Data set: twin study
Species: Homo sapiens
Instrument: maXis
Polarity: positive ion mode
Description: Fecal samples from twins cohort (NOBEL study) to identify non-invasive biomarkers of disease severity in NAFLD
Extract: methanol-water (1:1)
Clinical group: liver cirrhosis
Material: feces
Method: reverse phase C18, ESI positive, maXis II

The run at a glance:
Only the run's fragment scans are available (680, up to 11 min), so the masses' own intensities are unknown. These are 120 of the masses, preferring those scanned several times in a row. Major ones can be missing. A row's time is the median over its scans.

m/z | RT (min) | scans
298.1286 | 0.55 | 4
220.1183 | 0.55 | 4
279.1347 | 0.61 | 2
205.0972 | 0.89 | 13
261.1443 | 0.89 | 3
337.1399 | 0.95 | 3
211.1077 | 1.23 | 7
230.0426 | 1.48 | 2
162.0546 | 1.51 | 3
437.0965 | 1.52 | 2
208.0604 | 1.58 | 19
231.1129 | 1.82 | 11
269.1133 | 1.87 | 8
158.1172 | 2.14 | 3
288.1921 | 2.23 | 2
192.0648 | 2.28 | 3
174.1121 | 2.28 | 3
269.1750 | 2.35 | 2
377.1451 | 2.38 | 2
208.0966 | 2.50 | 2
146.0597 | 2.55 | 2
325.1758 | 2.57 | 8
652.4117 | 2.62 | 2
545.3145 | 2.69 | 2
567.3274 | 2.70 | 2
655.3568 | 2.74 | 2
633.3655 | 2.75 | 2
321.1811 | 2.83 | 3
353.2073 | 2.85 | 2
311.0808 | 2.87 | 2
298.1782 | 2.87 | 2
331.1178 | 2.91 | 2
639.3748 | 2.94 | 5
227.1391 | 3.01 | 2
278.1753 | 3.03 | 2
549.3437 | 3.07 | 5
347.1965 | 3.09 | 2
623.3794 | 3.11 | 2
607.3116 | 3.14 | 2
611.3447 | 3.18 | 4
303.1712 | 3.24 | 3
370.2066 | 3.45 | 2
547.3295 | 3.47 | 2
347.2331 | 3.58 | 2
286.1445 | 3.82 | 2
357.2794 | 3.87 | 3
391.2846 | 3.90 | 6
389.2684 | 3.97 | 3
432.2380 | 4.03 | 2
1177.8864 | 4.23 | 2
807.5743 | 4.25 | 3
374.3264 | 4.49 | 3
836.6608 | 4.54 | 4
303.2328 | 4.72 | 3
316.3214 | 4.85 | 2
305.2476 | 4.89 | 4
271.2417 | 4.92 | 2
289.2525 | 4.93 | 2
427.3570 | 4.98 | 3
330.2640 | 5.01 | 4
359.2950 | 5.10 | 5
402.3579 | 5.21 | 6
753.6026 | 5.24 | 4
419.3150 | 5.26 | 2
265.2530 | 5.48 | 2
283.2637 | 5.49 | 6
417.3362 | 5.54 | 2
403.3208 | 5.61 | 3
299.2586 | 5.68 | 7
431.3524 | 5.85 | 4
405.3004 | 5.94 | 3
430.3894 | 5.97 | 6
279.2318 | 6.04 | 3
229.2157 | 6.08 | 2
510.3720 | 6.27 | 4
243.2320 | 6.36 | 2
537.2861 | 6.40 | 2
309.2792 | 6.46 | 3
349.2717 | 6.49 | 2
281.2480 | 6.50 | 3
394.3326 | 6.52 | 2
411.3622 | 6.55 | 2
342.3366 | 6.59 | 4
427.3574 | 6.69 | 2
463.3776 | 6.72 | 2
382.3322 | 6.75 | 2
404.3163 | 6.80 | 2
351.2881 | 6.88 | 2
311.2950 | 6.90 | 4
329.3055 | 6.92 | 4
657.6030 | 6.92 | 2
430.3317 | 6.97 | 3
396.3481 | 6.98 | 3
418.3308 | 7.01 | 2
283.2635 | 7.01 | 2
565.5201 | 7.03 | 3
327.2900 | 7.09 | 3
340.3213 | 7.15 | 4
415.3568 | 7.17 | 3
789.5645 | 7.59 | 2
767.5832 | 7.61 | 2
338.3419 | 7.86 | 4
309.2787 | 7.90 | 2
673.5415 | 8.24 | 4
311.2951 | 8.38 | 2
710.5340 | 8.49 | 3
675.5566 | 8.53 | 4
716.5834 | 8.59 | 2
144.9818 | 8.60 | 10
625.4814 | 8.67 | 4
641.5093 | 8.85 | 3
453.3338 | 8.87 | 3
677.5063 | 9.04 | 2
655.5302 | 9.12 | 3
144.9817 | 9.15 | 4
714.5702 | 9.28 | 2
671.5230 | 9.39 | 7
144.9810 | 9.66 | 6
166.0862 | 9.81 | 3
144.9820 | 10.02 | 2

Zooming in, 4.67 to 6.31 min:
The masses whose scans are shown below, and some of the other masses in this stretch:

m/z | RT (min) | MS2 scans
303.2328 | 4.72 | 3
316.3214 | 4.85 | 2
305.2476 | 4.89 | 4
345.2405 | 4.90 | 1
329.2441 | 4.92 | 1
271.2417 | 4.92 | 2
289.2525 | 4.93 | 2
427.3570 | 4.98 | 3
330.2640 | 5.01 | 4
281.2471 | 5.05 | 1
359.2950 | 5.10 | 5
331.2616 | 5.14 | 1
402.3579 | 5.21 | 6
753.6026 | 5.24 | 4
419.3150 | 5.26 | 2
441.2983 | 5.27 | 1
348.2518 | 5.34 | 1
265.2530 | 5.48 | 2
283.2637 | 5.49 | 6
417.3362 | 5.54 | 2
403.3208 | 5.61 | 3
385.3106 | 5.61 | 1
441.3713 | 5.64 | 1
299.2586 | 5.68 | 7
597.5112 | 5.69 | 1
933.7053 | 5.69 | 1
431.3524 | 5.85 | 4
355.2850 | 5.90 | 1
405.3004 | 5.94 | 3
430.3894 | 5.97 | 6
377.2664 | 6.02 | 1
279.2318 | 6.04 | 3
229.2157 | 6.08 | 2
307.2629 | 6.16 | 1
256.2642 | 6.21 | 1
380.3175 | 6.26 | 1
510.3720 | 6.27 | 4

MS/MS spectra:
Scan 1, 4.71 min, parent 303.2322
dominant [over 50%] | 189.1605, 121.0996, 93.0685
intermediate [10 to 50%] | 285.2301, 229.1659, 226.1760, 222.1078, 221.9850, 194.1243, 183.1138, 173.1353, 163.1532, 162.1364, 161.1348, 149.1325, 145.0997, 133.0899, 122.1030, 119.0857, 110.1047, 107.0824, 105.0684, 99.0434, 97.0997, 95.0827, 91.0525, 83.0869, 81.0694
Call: The ion is C20H31O2+. Some main peaks are unassigned, so the spectrum may be mixed.

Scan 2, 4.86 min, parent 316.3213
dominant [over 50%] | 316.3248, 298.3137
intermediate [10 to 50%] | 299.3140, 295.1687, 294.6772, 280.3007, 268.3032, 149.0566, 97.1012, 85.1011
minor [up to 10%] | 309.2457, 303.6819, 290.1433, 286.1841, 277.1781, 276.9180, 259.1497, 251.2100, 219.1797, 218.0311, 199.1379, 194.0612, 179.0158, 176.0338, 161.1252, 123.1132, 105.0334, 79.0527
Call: Low-mass fragments fit 97.1012 C7H13+, 85.1011 C6H13+. Formula: undetermined. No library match.

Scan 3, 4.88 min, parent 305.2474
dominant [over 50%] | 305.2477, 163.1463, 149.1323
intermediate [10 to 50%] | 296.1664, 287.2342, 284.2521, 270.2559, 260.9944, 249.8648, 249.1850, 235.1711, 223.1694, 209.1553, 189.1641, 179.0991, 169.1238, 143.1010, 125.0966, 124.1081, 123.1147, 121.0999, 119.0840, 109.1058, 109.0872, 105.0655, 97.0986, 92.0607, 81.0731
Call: Precursor loses C4H8 to 249.1850. The ion is C20H33O2+.

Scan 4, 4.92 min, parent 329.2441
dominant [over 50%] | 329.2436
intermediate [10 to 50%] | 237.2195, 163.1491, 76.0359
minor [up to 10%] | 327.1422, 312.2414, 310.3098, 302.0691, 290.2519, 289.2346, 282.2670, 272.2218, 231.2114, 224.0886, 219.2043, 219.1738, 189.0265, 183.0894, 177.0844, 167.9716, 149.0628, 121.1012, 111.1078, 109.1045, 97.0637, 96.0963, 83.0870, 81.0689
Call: Low-mass fragments fit 121.1012 C9H13+, 81.0689 C6H9+. Formula: undetermined. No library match.

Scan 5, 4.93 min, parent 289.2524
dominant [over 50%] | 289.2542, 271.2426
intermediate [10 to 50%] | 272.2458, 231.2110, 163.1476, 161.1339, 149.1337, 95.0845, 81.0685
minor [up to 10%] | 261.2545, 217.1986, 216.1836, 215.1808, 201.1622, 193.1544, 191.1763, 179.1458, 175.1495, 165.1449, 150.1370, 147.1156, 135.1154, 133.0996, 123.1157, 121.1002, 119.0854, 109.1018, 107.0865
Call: Low-mass fragments fit 163.1476 C12H19+, 147.1156 C11H15+, 123.1157 C9H15+, 121.1002 C9H13+, 95.0845 C7H11+. Candidate ion formulas, none certain: C20H33O+, score 0.94. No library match.

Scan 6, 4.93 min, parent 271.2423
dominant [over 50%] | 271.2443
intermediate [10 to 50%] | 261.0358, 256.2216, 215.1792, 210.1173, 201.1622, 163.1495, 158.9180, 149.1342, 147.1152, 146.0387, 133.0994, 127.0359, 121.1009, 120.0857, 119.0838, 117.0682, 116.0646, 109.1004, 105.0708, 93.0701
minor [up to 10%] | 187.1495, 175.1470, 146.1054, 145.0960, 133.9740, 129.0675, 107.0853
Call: Precursor loses C4H8 to 215.1792. Low-mass fragments fit 121.1009 C9H13+, 109.1004 C8H13+, 107.0853 C8H11+, 93.0701 C7H9+. Formula: undetermined. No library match.

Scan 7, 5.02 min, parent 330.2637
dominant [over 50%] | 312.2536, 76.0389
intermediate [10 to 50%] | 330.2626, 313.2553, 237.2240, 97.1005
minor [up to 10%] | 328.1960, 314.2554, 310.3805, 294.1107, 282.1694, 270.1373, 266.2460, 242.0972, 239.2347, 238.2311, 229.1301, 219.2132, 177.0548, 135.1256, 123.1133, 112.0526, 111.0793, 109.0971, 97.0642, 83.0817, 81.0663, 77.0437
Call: Precursor loses H2O to 312.2536. C18H36NO4+; most likely C18H35NO4 as [M+H]+. No structure assigned. This scan alone may not settle the call. (p = 0.73)

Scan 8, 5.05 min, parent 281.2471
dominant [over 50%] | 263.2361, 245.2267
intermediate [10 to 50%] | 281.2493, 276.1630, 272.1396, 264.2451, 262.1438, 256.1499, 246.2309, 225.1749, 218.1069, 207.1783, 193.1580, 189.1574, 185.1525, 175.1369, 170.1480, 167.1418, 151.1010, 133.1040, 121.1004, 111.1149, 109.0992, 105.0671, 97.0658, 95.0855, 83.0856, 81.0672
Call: Precursor loses H2O to 263.2361. Peaks explained: 263.2361 C18H31O+, 245.2267 C18H29+, 167.1418 C11H19O+. The ion is C18H33O2+. Some main peaks are unassigned, so the spectrum may be mixed.

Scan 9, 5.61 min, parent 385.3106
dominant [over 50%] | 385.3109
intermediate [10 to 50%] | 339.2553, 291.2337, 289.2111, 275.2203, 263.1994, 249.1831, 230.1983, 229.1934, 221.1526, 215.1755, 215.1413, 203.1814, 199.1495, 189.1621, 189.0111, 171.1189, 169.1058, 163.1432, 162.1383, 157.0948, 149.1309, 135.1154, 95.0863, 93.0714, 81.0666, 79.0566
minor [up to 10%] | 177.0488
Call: Ion formula probably C26H41O2+.

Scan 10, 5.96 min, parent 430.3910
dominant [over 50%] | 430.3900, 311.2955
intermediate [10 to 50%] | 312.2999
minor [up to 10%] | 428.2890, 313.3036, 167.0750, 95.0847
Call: The ion is C25H52NO4+. This scan alone may not settle the call.

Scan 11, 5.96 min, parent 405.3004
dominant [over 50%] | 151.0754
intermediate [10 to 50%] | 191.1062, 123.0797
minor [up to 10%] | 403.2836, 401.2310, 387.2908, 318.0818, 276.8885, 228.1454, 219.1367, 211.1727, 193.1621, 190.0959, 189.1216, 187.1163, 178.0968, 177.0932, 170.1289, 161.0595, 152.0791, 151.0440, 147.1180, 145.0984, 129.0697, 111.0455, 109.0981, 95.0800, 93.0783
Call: The ion is C25H41O4+. This scan alone may not settle the call. (p = 0.92).
Possible structures for C25H40O4 [M+H]+ (probability):
  11'-Carboxy-gamma-chromanol, Cc1c(O)cc2c(c1C)OC(C)(CCCC(C)CCCC(C)CCC(=O)O)CC2: 0.29
  CCCCCCC(C)(C)c1cc(O)c2c(c1)OC(C)(CO)C1CCC(CO)CC21: 0.03
  none of these: 0.68

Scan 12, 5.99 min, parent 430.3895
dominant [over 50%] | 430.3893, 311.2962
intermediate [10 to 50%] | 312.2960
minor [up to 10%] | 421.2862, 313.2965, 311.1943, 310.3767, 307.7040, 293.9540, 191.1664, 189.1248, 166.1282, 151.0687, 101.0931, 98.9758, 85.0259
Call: The ion is C25H52NO4+. This scan alone may not settle the call.

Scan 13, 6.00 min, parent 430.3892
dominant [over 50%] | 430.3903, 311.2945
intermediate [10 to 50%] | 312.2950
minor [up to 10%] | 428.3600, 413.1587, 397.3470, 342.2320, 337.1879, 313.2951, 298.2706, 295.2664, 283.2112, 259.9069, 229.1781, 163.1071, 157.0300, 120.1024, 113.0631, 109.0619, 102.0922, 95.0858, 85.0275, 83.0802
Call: The ion is C25H52NO4+. This scan alone may not settle the call. (p = 0.96).
Possible structures for C25H52NO4 [M]+ (probability):
  bis(2-hydroxyethyl)-methyl-(2-octadecanoyloxyethyl)azanium, CCCCCCCCCCCCCCCCCC(=O)OCC[N+](C)(CCO)CCO: 0.35
  none of these: 0.65

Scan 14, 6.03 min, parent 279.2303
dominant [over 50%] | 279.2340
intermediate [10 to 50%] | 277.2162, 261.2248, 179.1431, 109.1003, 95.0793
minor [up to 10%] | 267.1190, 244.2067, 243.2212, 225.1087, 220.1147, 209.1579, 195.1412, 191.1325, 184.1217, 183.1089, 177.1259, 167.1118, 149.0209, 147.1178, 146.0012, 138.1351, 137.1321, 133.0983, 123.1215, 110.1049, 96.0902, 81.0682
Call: Low-mass fragments fit 137.1321 C10H17+, 109.1003 C8H13+. Formula: undetermined. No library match.

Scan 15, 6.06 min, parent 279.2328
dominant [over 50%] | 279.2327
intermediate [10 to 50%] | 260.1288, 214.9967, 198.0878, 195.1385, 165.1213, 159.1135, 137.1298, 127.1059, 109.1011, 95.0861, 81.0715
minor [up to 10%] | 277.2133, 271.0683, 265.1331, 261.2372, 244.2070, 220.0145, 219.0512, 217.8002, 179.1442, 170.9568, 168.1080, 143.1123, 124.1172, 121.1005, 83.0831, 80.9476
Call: The ion is C18H31O2+. This scan alone may not settle the call.

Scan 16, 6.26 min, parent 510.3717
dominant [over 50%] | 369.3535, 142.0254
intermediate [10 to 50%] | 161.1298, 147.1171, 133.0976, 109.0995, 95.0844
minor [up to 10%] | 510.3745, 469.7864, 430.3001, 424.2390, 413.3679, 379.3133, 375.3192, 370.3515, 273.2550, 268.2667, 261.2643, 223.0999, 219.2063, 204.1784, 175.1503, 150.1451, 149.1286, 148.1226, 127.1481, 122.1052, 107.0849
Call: Precursor loses C2H8NO4P to 369.3535. [M+H]+ of C29H52NO4P; probably CC(C)CCCC(C)C1CCC2C3CC=C4CC(OP(=O)(O)OCCN)CCC4(C)C3CCC12C or a near isomer. (p = 0.76).
Possible structures (probability):
  CC(C)CCCC(C)C1CCC2C3CC=C4CC(OP(=O)(O)OCCN)CCC4(C)C3CCC12C as [M+H]+: 0.37
  CC(C)CCCC(C)C1CCC2C3CC=C4CC(OP5(=O)OCCO5)CCC4(C)C3CCC12C as [M+NH4]+: 0.04
  none of these: 0.59

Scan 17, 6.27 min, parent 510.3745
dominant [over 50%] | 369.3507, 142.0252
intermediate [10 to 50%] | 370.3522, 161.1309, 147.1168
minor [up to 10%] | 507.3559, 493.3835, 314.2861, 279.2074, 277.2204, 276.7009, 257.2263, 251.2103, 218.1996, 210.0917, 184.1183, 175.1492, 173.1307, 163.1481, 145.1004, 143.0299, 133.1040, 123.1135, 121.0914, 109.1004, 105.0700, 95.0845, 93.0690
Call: Peaks explained: 369.3507 C27H45+, 147.1168 C11H15+, 142.0252 C2H9NO4P+, 95.0845 C7H11+. [M+H]+ of C29H52NO4P; probably CC(C)CCCC(C)C1CCC2C3CC=C4CC(OP(=O)(O)OCCN)CCC4(C)C3CCC12C or a near isomer. (p = 0.72).
Possible structures for C29H52NO4P [M+H]+ (probability):
  CC(C)CCCC(C)C1CCC2C3CC=C4CC(OP(=O)(O)OCCN)CCC4(C)C3CCC12C: 0.33
  none of these: 0.67

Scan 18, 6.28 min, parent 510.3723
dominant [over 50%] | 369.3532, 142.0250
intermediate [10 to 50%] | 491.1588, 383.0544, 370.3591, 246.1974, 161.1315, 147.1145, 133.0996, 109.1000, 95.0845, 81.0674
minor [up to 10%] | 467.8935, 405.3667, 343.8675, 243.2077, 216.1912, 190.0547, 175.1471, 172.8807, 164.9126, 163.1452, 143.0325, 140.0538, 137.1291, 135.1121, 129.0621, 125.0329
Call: Precursor loses C2H8NO4P to 369.3532. [M+H]+ of C29H52NO4P; a weak lead is CC(C)CCCC(C)C1CCC2C3CC=C4CC(OP(=O)(O)OCCN)CCC4(C)C3CCC12C or something close to it.

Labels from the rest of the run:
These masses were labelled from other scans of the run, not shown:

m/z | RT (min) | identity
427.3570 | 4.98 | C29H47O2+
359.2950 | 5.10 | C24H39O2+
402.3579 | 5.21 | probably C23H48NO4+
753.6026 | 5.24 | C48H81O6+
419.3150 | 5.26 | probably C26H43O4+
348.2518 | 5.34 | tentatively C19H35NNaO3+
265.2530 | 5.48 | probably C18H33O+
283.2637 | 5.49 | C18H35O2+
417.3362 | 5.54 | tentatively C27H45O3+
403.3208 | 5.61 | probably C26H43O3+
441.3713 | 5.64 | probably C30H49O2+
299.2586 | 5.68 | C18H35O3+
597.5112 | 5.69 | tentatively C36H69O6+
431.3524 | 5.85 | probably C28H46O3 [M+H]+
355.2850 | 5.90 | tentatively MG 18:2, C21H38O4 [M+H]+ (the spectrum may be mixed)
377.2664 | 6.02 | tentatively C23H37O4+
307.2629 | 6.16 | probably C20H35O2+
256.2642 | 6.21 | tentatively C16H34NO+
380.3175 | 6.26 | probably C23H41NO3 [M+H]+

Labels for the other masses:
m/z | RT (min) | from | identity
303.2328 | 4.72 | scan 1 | probably C20H31O2+ (the spectrum may be mixed)
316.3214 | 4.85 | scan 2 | unknown
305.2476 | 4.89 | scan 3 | probably C20H33O2+
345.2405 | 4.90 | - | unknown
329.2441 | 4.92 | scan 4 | unknown
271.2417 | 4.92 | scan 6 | unknown
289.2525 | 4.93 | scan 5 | unknown
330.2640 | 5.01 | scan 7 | probably C18H35NO4 [M+H]+
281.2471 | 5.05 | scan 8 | probably C18H33O2+ (the spectrum may be mixed)
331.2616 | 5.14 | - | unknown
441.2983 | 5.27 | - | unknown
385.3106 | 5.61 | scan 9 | tentatively C26H41O2+
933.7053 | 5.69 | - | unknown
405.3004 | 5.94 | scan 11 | probably C25H41O4+
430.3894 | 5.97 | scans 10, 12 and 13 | probably C25H52NO4+
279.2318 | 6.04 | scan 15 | probably C18H31O2+
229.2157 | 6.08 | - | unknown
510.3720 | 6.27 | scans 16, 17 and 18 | likely CC(C)CCCC(C)C1CCC2C3CC=C4CC(OP(=O)(O)OCCN)CCC4(C)C3CCC12C or an isomer, C29H52NO4P [M+H]+